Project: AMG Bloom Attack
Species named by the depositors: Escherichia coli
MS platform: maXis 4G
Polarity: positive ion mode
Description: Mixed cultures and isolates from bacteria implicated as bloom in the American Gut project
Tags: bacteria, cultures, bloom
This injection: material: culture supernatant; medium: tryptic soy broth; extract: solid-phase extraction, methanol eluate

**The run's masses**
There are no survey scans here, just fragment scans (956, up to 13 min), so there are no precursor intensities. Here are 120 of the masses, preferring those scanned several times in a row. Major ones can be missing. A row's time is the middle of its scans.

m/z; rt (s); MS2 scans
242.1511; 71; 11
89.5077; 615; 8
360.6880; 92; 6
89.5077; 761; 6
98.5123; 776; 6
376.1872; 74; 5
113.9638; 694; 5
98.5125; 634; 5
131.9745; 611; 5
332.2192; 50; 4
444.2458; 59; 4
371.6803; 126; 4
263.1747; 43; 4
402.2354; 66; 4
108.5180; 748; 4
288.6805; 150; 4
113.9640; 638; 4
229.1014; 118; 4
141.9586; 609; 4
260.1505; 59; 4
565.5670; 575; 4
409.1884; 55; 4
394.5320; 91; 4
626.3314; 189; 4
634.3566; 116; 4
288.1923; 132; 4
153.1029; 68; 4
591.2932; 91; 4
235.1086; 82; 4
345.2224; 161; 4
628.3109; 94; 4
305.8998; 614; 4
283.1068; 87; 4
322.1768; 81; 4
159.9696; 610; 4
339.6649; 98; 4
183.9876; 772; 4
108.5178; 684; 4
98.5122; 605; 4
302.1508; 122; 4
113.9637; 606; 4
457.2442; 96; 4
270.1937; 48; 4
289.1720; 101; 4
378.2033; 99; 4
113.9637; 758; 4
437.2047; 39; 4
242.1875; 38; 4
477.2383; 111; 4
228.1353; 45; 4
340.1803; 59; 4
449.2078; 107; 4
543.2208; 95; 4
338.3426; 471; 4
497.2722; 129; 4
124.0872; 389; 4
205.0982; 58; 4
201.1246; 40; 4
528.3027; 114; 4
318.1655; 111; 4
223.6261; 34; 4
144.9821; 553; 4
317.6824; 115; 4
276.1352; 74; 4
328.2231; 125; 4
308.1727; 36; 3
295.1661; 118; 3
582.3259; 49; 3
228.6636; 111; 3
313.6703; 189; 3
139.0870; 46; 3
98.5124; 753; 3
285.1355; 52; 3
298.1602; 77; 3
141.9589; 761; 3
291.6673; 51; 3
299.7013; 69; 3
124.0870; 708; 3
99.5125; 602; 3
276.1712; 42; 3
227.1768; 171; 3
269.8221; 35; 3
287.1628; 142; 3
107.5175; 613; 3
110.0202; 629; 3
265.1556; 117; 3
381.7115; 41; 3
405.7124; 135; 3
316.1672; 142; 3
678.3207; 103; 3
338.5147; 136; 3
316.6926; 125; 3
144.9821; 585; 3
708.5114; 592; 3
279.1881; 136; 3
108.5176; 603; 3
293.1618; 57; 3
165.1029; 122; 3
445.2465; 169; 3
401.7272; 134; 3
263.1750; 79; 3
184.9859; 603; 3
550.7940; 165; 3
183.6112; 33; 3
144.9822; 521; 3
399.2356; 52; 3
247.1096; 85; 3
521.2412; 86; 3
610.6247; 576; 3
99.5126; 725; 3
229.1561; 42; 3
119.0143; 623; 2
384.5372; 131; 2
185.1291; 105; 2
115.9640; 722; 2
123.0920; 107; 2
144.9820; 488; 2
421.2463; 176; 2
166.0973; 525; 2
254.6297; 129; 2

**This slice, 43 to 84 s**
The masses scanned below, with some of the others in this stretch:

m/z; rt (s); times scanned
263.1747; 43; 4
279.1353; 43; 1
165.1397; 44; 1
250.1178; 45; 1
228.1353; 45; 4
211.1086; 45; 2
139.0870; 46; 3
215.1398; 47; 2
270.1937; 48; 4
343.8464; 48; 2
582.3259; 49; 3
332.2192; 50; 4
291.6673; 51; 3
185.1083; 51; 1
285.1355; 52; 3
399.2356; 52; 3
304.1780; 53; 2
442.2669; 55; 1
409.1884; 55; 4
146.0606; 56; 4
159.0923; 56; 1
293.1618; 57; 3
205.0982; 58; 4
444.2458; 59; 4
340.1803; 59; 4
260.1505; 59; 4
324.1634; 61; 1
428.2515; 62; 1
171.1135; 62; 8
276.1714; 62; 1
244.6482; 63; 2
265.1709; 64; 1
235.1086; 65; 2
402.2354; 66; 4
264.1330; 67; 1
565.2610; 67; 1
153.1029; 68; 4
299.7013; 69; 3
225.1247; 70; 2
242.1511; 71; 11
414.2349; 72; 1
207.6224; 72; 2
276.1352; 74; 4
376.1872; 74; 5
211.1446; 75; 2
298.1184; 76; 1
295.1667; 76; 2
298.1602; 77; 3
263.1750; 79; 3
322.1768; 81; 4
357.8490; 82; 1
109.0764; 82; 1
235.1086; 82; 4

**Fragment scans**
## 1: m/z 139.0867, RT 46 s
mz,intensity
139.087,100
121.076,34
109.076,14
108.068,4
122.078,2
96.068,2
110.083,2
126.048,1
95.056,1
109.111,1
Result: Ion C7H11N2O+, likely [M+H]+ of C7H10N2O; structure open. Confidence 0.92.
Peaks: 109.076 C6H9N2+ (loss of CH2O) | 121.076 C7H9N2+ (loss of H2O) | 139.087 C7H11N2O+ (precursor)
Structure candidates for C7H10N2O [M+H]+, most likely first: 2-(3-methylpyrazin-2-yl)ethanol, Cc1nccnc1CCO: 0.23 | 2-(6-methylpyrazin-2-yl)ethanol, Cc1cncc(CCO)n1: 0.21 | 2-(5-methylpyrazin-2-yl)ethanol, Cc1cnc(CCO)cn1: 0.05 | 3-(2-methyl-1H-imidazol-5-yl)prop-2-en-1-ol, Cc1ncc(C=CCO)[nH]1: 0.03 | none of these: 0.48

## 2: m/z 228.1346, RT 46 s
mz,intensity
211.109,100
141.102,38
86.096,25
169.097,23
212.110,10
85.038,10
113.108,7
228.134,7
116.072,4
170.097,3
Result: Ion C10H18N3O3+, likely [M+H]+ of C10H17N3O3; structure open. Confidence 0.87.
Peaks: 85.038 C3H5N2O+ | 86.096 C5H12N+ | 113.108 C6H13N2+ | 141.102 C7H13N2O+ (loss of C3H5NO2) | 169.097 C8H13N2O2+ (loss of C2H5NO) | 211.109 C10H15N2O3+ (loss of NH3) | 228.134 C10H18N3O3+ (precursor)
Structure candidates for C10H17N3O3 [M+H]+, most likely first: Cordycedipeptide A, CCC(C)C1NC(=O)C(CC(N)=O)NC1=O: 0.39 | CC(C)CC1NC(=O)C(CC(N)=O)NC1=O: 0.20 | none of these: 0.41

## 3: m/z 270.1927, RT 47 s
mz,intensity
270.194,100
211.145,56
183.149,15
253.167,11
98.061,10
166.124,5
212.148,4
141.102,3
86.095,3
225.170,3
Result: Ion C12H24N5O2+, likely [M+H]+ of C12H23N5O2; structure open. Confidence 0.95.
Peaks: 86.095 C5H12N+ | 98.061 C5H8NO+ | 141.102 C7H13N2O+ | 183.149 C10H19N2O+ (loss of C2H5N3O) | 211.145 C11H19N2O2+ (loss of CH5N3) | 225.170 C11H21N4O+ (loss of CH3NO) | 253.167 C12H21N4O2+ (loss of NH3) | 270.194 C12H24N5O2+ (precursor)
Structure candidates for C12H23N5O2 [M+H]+, most likely first: cyclo(L-Leu-Arg), CC(C)CC1NC(=O)C(CCCNC(=N)N)NC1=O: 0.44 | CCC(C)C1NC(=O)C(CCCNC(=N)N)NC1=O (in silico): 0.07 | none of these: 0.49

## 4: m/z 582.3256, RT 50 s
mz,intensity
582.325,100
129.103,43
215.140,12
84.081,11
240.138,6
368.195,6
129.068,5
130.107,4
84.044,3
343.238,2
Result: Ion C26H44N7O8+, likely [M+H]+ of C26H43N7O8; structure open. Confidence 0.99. Class: Polypeptides.
Peaks: 84.044 C4H6NO+ | 84.081 C5H10N+ | 129.103 C6H13N2O+ | 215.140 C10H19N2O3+ | 240.138 C16H18NO+ | 343.238 C21H31N2O2+ | 368.195 C16H26N5O5+ | 582.325 C26H44N7O8+ (precursor)

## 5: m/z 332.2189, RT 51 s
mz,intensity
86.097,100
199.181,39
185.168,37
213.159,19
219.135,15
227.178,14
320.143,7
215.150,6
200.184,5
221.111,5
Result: Ion C15H30N3O5+, likely [M+H]+ of C15H29N3O5; structure open. Confidence 0.91.
Peaks: 86.097 C5H12N+ | 199.181 C11H23N2O+ | 213.159 C11H21N2O2+ | 219.135 C9H19N2O4+ | 221.111 C8H17N2O5+
Structure candidates for C15H29N3O5 [M+H]+, most likely first: Ile-Val-Thr, CCC(C)C(N)C(=O)NC(C(=O)NC(C(=O)O)C(C)O)C(C)C: 0.25 | Leu-Val-Thr, CC(C)CC(N)C(=O)NC(C(=O)NC(C(=O)O)C(C)O)C(C)C: 0.21 | none of these: 0.54

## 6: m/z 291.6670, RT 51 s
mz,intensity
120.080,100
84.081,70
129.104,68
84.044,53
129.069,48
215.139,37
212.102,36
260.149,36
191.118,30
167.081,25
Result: Small ions: 84.081 C5H10N+. Possible markers: 84.081 (lysine or pipecolate immonium). Formula: undetermined. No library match.

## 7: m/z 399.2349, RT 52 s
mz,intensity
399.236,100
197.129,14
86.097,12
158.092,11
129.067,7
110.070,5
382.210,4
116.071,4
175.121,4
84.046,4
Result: [M+H]+ of C17H30N6O5; probably Pyroglutamylisoleucylarginine, CCC(C)C(NC(=O)C1CCC(=O)N1)C(=O)NC(CCCN=C(N)N)C(=O)O or a near isomer. Confidence 0.82.
Peaks: 86.097 C5H12N+ | 110.070 C5H8N3+ | 116.071 C5H10NO2+ | 158.092 C6H12N3O2+ | 175.121 C11H15N2+ | 197.129 C10H17N2O2+ | 382.210 C17H28N5O5+ (loss of NH3) | 399.236 C17H31N6O5+ (precursor)
Structure candidates for C17H30N6O5 [M+H]+, most likely first: Pyroglutamylisoleucylarginine, CCC(C)C(NC(=O)C1CCC(=O)N1)C(=O)NC(CCCN=C(N)N)C(=O)O: 0.20 | CC(C)CC(NC(=O)C1CCC(=O)N1)C(=O)NC(CCCN=C(N)N)C(=O)O: 0.15 | none of these: 0.65

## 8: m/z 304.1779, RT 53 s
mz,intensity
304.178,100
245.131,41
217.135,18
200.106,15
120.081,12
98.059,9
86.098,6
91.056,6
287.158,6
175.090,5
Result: The ion is C15H22N5O2+. Confidence 1.00.
Peaks: 86.098 C5H12N+ | 91.056 C7H7+ | 98.059 C5H8NO+ | 120.081 C8H10N+ | 200.106 C13H14NO+ | 217.135 C13H17N2O+ (loss of C2H5N3O) | 304.178 C15H22N5O2+ (precursor)

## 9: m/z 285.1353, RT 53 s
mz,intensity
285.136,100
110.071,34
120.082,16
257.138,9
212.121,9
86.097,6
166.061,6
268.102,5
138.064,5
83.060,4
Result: Tentatively CYCLO(-HIS-PHE), O=C1NC(Cc2cnc[nH]2)C(=O)NC1Cc1ccccc1 or a related isomer (C15H16N4O2, [M+H]+). Confidence 0.59.
Peaks: 83.060 C4H7N2+ | 86.097 C5H12N+ | 110.071 C5H8N3+ | 120.082 C8H10N+ | 138.064 C6H8N3O+ | 166.061 C7H8N3O2+ | 257.138 C14H17N4O+ (loss of CO) | 285.136 C15H17N4O2+ (precursor)

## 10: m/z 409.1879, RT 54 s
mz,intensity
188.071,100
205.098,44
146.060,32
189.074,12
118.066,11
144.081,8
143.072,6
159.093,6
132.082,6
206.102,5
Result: The ion is C22H25N4O4+. Confidence 0.99.
Peaks: 118.066 C8H8N+ | 132.082 C9H10N+ | 144.081 C10H10N+ | 146.060 C9H8NO+ | 159.093 C10H11N2+ | 188.071 C11H10NO2+ | 205.098 C11H13N2O2+

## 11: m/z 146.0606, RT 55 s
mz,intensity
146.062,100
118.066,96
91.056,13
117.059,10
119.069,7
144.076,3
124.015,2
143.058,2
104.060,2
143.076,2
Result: Losses from the precursor: CO to 118.066. Formula candidates: C9H8NO+ 0.92. If C9H8NO+: assigned ions: 118.066 C8H8N+, 91.056 C7H7+. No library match.

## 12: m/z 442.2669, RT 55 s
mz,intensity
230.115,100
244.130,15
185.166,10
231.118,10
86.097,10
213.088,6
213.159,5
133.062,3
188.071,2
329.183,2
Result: Ion C20H36N5O6+, likely [M+H]+ of C20H35N5O6; structure open. Confidence 0.97.
Peaks: 86.097 C5H12N+ | 185.166 C10H21N2O+ | 213.088 C9H13N2O4+ | 213.159 C11H21N2O2+
Structure candidates for C20H35N5O6 [M+H]+, most likely first: CCC(C)C(N)C(=O)NC(C(=O)N1CCCC1C(=O)NC(CC(N)=O)C(=O)O)C(C)C (in silico): 0.08 | CC(C)CC(N)C(=O)NC(C(=O)N1CCCC1C(=O)NC(CC(N)=O)C(=O)O)C(C)C (in silico): 0.04 | none of these: 0.88

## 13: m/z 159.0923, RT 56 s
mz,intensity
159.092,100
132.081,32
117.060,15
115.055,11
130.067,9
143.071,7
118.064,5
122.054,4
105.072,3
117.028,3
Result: Ion C10H11N2+, likely [M+H]+ of C10H10N2; structure open. Confidence 0.90.
Peaks: 115.055 C9H7+ (loss of CH4N2) | 132.081 C9H10N+ (loss of HCN) | 159.092 C10H11N2+ (precursor)
Structure candidates for C10H10N2 [M+H]+, most likely first: 1,2,3,4-tetrahydropyrrolo[2,3-b]indole, c1ccc2c3c([nH]c2c1)NCC3: 0.39 | 3-(aziridin-2-yl)-1H-indole, c1ccc2c(C3CN3)c[nH]c2c1: 0.14 | 2-(1H-indol-3-yl)ethanimine, N=CCc1c[nH]c2ccccc12: 0.08 | none of these: 0.39

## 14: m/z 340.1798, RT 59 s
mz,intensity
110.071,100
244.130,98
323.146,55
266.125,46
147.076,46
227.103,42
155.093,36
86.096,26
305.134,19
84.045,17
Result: Tentatively Alogliptin, Cn1c(=O)cc(N2CCCC(N)C2)n(Cc2ccccc2C#N)c1=O or a related isomer (C18H21N5O2, [M+H]+). A better scan would help confirm this. Confidence 0.63.
Peaks: 84.045 C4H6NO+ | 86.096 C5H12N+ | 110.071 C5H8N3+ | 155.093 C6H11N4O+ | 266.125 C16H16N3O+ (loss of C2H6N2O)
Structure candidates for C18H21N5O2 [M+H]+, most likely first: Alogliptin, Cn1c(=O)cc(N2CCCC(N)C2)n(Cc2ccccc2C#N)c1=O: 0.38 | none of these: 0.62

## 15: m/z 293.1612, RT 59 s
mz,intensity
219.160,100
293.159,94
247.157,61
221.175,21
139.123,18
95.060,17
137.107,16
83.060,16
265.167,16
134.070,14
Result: The ion is C14H21N4O3+. Confidence 0.99.
Peaks: 83.060 C4H7N2+ | 95.060 C5H7N2+ | 134.070 C7H8N3+ | 137.107 C8H13N2+ | 139.123 C8H15N2+ | 219.160 C12H19N4+ (loss of C2H2O3) | 221.175 C12H21N4+ (loss of C2O3) | 265.167 C13H21N4O2+ (loss of CO) | 293.159 C14H21N4O3+ (precursor)
Structure candidates for C14H20N4O3 [M+H]+, most likely first: CC(C)CC1NC=CN(C(Cc2cnc[nH]2)C(=O)O)C1=O (in silico): 0.10 | none of these: 0.90

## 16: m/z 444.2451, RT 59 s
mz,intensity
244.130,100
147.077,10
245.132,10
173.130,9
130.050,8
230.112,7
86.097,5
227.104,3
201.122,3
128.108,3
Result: Ion C19H34N5O7+, likely [M+H]+ of C19H33N5O7; structure open. Confidence 0.99.
Peaks: 86.097 C5H12N+ | 130.050 C5H8NO3+ | 147.077 C5H11N2O3+ | 173.130 C13H17+ | 230.112 C9H16N3O4+ | 244.130 C10H18N3O4+
Structure candidates for C19H33N5O7 [M+H]+, most likely first: CCC(C)C(NC(=O)C(N)CO)C(=O)N1CCCC1C(=O)NC(CCC(N)=O)C(=O)O (in silico): 0.13 | CC(C)CC(NC(=O)C(N)CO)C(=O)N1CCCC1C(=O)NC(CCC(N)=O)C(=O)O (in silico): 0.06 | none of these: 0.81

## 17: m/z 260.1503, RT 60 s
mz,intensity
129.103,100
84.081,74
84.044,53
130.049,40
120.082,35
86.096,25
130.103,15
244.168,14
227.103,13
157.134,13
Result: Small ions: 86.096 C5H12N+, 84.081 C5H10N+, 84.044 C4H6NO+. Possible markers: 86.096 (leucine or isoleucine immonium), 84.081 (lysine or pipecolate immonium), 84.044 (glutamate or glutamine fragment). Formula: undetermined. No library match.

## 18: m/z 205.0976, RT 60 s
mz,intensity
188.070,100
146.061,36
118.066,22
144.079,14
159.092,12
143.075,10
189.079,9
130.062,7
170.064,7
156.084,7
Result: Formula C11H12N2O2, ion [M+H]+. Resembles Tryptophan (NC(Cc1c[nH]c2ccccc12)C(=O)O) but not peak for peak; possibly an isomer. Ambiguous: O=C(O)CNCc1c[nH]c2ccccc12 fits too.
Peaks: 118.066 C8H8N+ (loss of C3H5NO2) | 144.079 C10H10N+ (loss of CH3NO2) | 146.061 C9H8NO+ (loss of C2H5NO) | 159.092 C10H11N2+ (loss of CH2O2) | 188.070 C11H10NO2+ (loss of NH3)

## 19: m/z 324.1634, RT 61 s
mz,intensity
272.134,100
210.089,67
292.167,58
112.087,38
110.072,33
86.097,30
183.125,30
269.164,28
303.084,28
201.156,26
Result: Small ions: 86.097 C5H12N+. Possible markers: 86.097 (leucine or isoleucine immonium). Formula: undetermined. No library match.

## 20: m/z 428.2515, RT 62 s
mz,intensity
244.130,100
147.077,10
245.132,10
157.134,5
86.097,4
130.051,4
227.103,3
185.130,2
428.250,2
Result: Ion C19H34N5O6+, likely [M+H]+ of C19H33N5O6; structure open. Confidence 1.00.
Peaks: 147.077 C5H11N2O3+ | 157.134 C8H17N2O+ | 428.250 C19H34N5O6+ (precursor)
Structure candidates for C19H33N5O6 [M+H]+, most likely first: CCC(C)C(NC(=O)C(C)N)C(=O)N1CCCC1C(=O)NC(CCC(N)=O)C(=O)O (in silico): 0.14 | CC(C)CC(NC(=O)C(C)N)C(=O)N1CCCC1C(=O)NC(CCC(N)=O)C(=O)O (in silico): 0.09 | none of these: 0.77

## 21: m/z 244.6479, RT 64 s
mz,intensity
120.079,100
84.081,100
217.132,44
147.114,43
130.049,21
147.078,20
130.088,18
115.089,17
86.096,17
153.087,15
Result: Formula: undetermined. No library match.

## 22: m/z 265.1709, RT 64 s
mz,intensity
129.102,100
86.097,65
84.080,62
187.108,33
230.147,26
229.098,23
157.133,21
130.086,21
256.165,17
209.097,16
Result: Small ions: 86.097 C5H12N+, 84.080 C5H10N+. Possible markers: 86.097 (leucine or isoleucine immonium), 84.080 (lysine or pipecolate immonium). Formula: undetermined. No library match.

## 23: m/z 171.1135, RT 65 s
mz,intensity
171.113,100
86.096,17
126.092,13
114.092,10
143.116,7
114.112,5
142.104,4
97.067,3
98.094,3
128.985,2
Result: The ion is C8H15N2O2+. A better scan would help confirm this. Confidence 0.97.
Peaks: 86.096 C5H12N+ (loss of C3H3NO2) | 114.092 C6H12NO+ (loss of C2H3NO) | 126.092 C7H12NO+ (loss of CH3NO) | 143.116 C7H15N2O+ (loss of CO) | 171.113 C8H15N2O2+ (precursor)
Structure candidates, most likely first: Gly-Leu, CC(C)CC(NC(=O)CN)C(=O)O as [M+H-H2O]+: 0.23 | Levetiracetam, CCC(C(N)=O)N1CCCC1=O as [M+H]+: 0.05 | 3-butylpiperazine-2,5-dione, CCCCC1NC(=O)CNC1=O as [M+H]+: 0.03 | none of these: 0.69

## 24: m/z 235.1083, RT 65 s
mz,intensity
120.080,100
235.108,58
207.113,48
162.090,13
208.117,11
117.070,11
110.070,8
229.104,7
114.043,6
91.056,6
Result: Ion C12H15N2O3+, likely [M+H]+ of C12H14N2O3; structure open. Confidence 0.88.
Peaks: 117.070 C9H9+ | 120.080 C8H10N+ | 162.090 C10H12NO+ (loss of C2H3NO2) | 207.113 C11H15N2O2+ (loss of CO) | 235.108 C12H15N2O3+ (precursor)
Structure candidates for C12H14N2O3 [M+H]+, most likely first: CYCLO(-PHE-SER), O=C1NC(Cc2ccccc2)C(=O)NC1CO: 0.08 | CC(=N)C(=O)NC(Cc1ccccc1)C(=O)O (in silico): 0.03 | none of these: 0.89

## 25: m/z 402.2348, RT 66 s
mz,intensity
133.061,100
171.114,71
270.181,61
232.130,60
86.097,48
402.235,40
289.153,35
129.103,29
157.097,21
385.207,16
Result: Ion C17H32N5O6+, likely [M+H]+ of C17H31N5O6; structure open. Confidence 0.99.
Peaks: 86.097 C5H12N+ | 129.103 C6H13N2O+ | 133.061 C4H9N2O3+ | 157.097 C7H13N2O2+ | 171.114 C8H15N2O2+ | 232.130 C9H18N3O4+ | 270.181 C13H24N3O3+ | 289.153 C16H21N2O3+ | 385.207 C17H29N4O6+ (loss of NH3) | 402.235 C17H32N5O6+ (precursor)
Structure candidates for C17H31N5O6 [M+H]+, most likely first: CCC(C)C(N)C(=O)NCC(=O)NC(C(=O)NC(CC(N)=O)C(=O)O)C(C)C (in silico): 0.07 | CC(C)CC(N)C(=O)NCC(=O)NC(C(=O)NC(CC(N)=O)C(=O)O)C(C)C (in silico): 0.05 | none of these: 0.88

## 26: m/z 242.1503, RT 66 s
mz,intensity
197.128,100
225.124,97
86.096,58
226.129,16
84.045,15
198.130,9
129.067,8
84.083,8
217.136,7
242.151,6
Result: Tentatively CC(C)CC1NC(=O)C(CCC(N)=O)NC1=O or a related isomer (C11H19N3O3, [M+H]+). Confidence 0.60.
Peaks: 84.045 C4H6NO+ | 86.096 C5H12N+ | 129.067 C5H9N2O2+ | 197.128 C10H17N2O2+ (loss of CH3NO) | 225.124 C11H17N2O3+ (loss of NH3) | 242.151 C11H20N3O3+ (precursor)

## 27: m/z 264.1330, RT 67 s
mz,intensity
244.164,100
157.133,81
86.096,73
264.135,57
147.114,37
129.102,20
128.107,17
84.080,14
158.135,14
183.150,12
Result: Appears at about the same time as scan 26, and together they fit one molecule, C11H19N3O3, as [M+H]+ there and [M+Na]+ here. From this scan alone: Small ions: 86.096 C5H12N+, 84.080 C5H10N+. Possible markers: 86.096 (leucine or isoleucine immonium). Formula: undetermined. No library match.

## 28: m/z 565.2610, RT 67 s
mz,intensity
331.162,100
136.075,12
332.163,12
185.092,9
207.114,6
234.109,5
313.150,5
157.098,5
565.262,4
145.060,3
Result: Ion C25H37N6O9+, likely [M+H]+ of C25H36N6O9; structure open. Confidence 0.99. Class: Polypeptides.
Peaks: 136.075 C8H10NO+ | 185.092 C8H13N2O3+ | 565.262 C25H37N6O9+ (precursor)
Structure candidates for C25H36N6O9 [M+H]+, most likely first: CC(N)C(=O)NC(Cc1ccc(O)cc1)C(=O)N1CCCC1C(=O)NC(CO)C(=O)NCC(=O)NC(C)C(=O)O (in silico): 0.10 | CC(NC(=O)CNC(=O)C(CO)NC(=O)C1CCCN1C(=O)C(C)NC(=O)C(N)Cc1ccc(O)cc1)C(=O)O (in silico): 0.03 | none of these: 0.87

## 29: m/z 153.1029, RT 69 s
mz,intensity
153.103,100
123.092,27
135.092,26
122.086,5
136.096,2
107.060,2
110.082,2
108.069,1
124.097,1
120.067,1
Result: Ion C8H13N2O+, likely [M+H]+ of C8H12N2O; structure open. Confidence 0.97.
Peaks: 107.060 C6H7N2+ (loss of C2H6O) | 123.092 C7H11N2+ (loss of CH2O) | 135.092 C8H11N2+ (loss of H2O) | 153.103 C8H13N2O+ (precursor)

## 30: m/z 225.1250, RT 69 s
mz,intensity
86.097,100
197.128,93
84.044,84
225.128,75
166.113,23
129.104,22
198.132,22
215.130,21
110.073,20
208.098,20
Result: Elutes with scan 26, and the two masses fit one molecule, C11H19N3O3, as [M+H]+ there and [M+H-NH3]+ here. Without that clue: Losses from the precursor: NH3 to 208.098, CO to 197.128. Formula candidates: C11H17N2O3+ 0.60. The first would be C11H16N2O3 as [M+H]+. If C11H17N2O3+: fragments: 208.098 C11H14NO3+, 197.128 C10H17N2O2+, 129.104 C6H13N2O+, 86.097 C5H12N+, 84.044 C4H6NO+. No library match.

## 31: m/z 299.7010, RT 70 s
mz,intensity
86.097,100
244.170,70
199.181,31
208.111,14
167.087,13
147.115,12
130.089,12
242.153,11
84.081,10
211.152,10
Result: Small ions: 86.097 C5H12N+, 84.081 C5H10N+. Possible markers: 86.097 (leucine or isoleucine immonium). Formula: undetermined. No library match.

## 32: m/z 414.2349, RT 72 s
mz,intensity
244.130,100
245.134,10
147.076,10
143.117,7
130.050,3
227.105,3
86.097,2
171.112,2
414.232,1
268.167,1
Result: Ion C18H32N5O6+, likely [M+H]+ of C18H31N5O6; structure open. Confidence 0.99. Class: Polypeptides.
Peaks: 143.117 C7H15N2O+ | 147.076 C5H11N2O3+ | 244.130 C10H18N3O4+ | 414.232 C18H32N5O6+ (precursor)
Structure candidates for C18H31N5O6 [M+H]+, most likely first: CCC(C)C(NC(=O)CN)C(=O)N1CCCC1C(=O)NC(CCC(N)=O)C(=O)O (in silico): 0.11 | CC(C)CC(NC(=O)CN)C(=O)N1CCCC1C(=O)NC(CCC(N)=O)C(=O)O (in silico): 0.05 | none of these: 0.84

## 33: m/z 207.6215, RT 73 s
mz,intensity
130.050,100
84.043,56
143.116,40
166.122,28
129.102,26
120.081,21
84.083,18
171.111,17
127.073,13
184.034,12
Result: Formula: undetermined. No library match.

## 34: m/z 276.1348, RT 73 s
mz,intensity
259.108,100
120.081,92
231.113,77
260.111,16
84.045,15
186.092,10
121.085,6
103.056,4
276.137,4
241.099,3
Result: The ion is C14H18N3O3+. Confidence 1.00. Class: Carboxylic acids and derivatives.
Peaks: 84.045 C4H6NO+ | 120.081 C8H10N+ | 186.092 C12H12NO+ (loss of C2H6N2O2) | 231.113 C13H15N2O2+ (loss of CH3NO) | 259.108 C14H15N2O3+ (loss of NH3)

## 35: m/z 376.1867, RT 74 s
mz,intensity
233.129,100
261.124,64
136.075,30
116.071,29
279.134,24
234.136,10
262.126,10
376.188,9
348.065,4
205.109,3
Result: [M+H]+ of C19H25N3O5; probably Pro-Tyr-Pro, O=C(NC(Cc1ccc(O)cc1)C(=O)N1CCCC1C(=O)O)C1CCCN1 or a near isomer. Confidence 0.74.
Peaks: 116.071 C5H10NO2+ | 136.075 C8H10NO+ | 233.129 C13H17N2O2+ | 261.124 C14H17N2O3+ | 279.134 C14H19N2O4+ (loss of C5H7NO) | 376.188 C19H26N3O5+ (precursor)

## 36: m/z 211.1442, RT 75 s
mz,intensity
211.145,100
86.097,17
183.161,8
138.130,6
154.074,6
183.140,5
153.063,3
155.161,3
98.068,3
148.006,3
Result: Tentative composition C11H19N2O2+. Possibly formed in the source.

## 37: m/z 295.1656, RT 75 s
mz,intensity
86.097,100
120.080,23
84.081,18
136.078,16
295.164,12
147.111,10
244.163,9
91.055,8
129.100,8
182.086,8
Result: Ion C15H23N2O4+, likely [M+H]+ of C15H22N2O4; structure open. Confidence 0.92. Class: Carboxylic acids and derivatives.
Peaks: 84.081 C5H10N+ | 86.097 C5H12N+ | 91.055 C7H7+ | 120.080 C8H10N+ | 295.164 C15H23N2O4+ (precursor)
Structure candidates for C15H22N2O4 [M+H]+, most likely first: H-Leu-Tyr-OH, CC(C)CC(N)C(=O)NC(Cc1ccc(O)cc1)C(=O)O: 0.21 | Ile-Tyr, CCC(C)C(N)C(=O)NC(Cc1ccc(O)cc1)C(=O)O: 0.04 | none of these: 0.75

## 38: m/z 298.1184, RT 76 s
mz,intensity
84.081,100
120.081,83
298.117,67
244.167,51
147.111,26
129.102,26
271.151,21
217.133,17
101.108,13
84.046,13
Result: The ion is C14H17N3NaO3+. This ion alone may not settle the call. Confidence 0.97.
Peaks: 84.046 C4H6NO+ | 84.081 C5H10N+ | 101.108 C5H13N2+ | 120.081 C8H10N+ | 129.102 C6H13N2O+ | 217.133 C13H17N2O+ (loss of CNNaO2) | 298.117 C14H17N3NaO3+ (precursor)

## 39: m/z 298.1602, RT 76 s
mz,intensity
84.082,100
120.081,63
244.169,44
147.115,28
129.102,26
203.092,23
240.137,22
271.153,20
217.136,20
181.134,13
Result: Small ions: 120.081 C8H10N+, 84.082 C5H10N+. Possible markers: 120.081 (phenylalanine immonium), 84.082 (lysine or pipecolate immonium). Formula: undetermined. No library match.

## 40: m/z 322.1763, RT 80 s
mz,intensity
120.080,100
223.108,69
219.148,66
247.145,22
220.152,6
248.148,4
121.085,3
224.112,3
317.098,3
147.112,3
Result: [M+H]+ of C16H23N3O4; probably Val-Phe-Gly, CC(C)C(N)C(=O)NC(Cc1ccccc1)C(=O)NCC(=O)O or a near isomer. Confidence 0.78.
Peaks: 120.080 C8H10N+ | 219.148 C13H19N2O+ | 223.108 C11H15N2O3+ (loss of C5H9NO) | 247.145 C14H19N2O2+ (loss of C2H5NO2)

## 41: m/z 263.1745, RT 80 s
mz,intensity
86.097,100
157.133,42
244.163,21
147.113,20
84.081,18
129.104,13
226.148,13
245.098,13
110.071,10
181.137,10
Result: Small ions: 86.097 C5H12N+, 84.081 C5H10N+. Possible markers: 86.097 (leucine or isoleucine immonium), 84.081 (lysine or pipecolate immonium). Formula candidates: C15H23N2O2+ 0.32. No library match.

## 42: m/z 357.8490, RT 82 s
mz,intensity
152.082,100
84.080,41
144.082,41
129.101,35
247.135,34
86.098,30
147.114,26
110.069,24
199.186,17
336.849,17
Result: Small ions: 84.080 C5H10N+. Possible markers: 84.080 (lysine or pipecolate immonium). Formula: undetermined. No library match.

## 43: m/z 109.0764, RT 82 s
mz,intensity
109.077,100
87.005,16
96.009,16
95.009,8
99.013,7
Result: Tentative composition C6H9N2+. A better scan would help confirm this.

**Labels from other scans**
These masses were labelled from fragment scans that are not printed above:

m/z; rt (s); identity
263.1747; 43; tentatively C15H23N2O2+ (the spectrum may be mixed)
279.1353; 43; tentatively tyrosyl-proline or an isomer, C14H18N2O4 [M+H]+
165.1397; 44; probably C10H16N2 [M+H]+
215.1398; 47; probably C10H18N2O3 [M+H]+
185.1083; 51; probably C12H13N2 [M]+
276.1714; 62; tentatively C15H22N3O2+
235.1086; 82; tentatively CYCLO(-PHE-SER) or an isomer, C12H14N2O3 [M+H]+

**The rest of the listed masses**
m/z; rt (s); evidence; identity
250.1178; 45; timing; probably [M+Na]+ of the molecule that gives 228.1353 (C10H17N3O3)
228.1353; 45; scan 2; probably C10H17N3O3 [M+H]+
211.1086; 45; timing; probably [M+H-NH3]+ of the molecule that gives 228.1353 (C10H17N3O3)
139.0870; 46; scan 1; probably C7H10N2O [M+H]+
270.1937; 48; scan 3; probably C12H23N5O2 [M+H]+
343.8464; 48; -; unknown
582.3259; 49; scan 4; probably C26H43N7O8 [M+H]+
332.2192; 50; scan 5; probably C15H29N3O5 [M+H]+
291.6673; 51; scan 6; unknown
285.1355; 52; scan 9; tentatively CYCLO(-HIS-PHE) or an isomer, C15H16N4O2 [M+H]+
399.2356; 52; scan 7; likely Pyroglutamylisoleucylarginine or an isomer, C17H30N6O5 [M+H]+
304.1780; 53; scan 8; C15H22N5O2+
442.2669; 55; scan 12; probably C20H35N5O6 [M+H]+
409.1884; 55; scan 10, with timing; probably [2M+H]+ of the molecule that gives 205.0982 (tentatively Tryptophan or an isomer)
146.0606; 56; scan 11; unknown
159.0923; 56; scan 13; probably C10H10N2 [M+H]+
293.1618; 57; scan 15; C14H21N4O3+
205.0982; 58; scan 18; tentatively Tryptophan or an isomer, C11H12N2O2 [M+H]+
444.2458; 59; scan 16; probably C19H33N5O7 [M+H]+
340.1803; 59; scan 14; tentatively Alogliptin or an isomer, C18H21N5O2 [M+H]+
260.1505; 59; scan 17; unknown
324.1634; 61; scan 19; unknown
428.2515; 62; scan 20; probably C19H33N5O6 [M+H]+
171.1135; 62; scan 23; probably C8H15N2O2+
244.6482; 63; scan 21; unknown
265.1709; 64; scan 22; unknown
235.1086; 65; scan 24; probably C12H14N2O3 [M+H]+
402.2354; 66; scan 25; probably C17H31N5O6 [M+H]+
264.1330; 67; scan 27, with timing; probably [M+Na]+ of the molecule that gives 242.1511 (tentatively CC(C)CC1NC(=O)C(CCC(N)=O)NC1=O or an isomer)
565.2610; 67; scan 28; probably C25H36N6O9 [M+H]+
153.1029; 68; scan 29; probably C8H12N2O [M+H]+
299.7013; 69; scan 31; unknown
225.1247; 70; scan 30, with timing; probably [M+H-NH3]+ of the molecule that gives 242.1511 (tentatively CC(C)CC1NC(=O)C(CCC(N)=O)NC1=O or an isomer)
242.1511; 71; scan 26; tentatively CC(C)CC1NC(=O)C(CCC(N)=O)NC1=O or an isomer, C11H19N3O3 [M+H]+
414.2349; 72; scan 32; probably C18H31N5O6 [M+H]+
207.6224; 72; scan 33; unknown
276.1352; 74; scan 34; C14H18N3O3+
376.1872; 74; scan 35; likely Pro-Tyr-Pro or an isomer, C19H25N3O5 [M+H]+
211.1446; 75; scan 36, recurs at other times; tentatively C11H19N2O2+ (perhaps background, or a peak's tail)
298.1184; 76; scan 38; probably C14H17N3NaO3+
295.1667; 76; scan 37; probably C15H22N2O4 [M+H]+
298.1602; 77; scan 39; unknown
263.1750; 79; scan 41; unknown
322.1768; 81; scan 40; likely Val-Phe-Gly or an isomer, C16H23N3O4 [M+H]+
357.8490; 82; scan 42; unknown
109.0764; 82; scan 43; tentatively C6H9N2+

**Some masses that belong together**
- At 45 s, 3 masses probably come from one molecule, C10H17N3O3: 228.1353 [M+H]+, 250.1178 [M+Na]+ and 211.1086 [M+H-NH3]+.
- At 58 s, 2 masses probably come from one molecule, tentatively Tryptophan or an isomer (C11H12N2O2): 205.0982 [M+H]+ and 409.1884 [2M+H]+.
- At 71 s, 3 masses probably come from one molecule, tentatively CC(C)CC1NC(=O)C(CCC(N)=O)NC1=O or an isomer (C11H19N3O3): 242.1511 [M+H]+, 264.1330 [M+Na]+ and 225.1247 [M+H-NH3]+.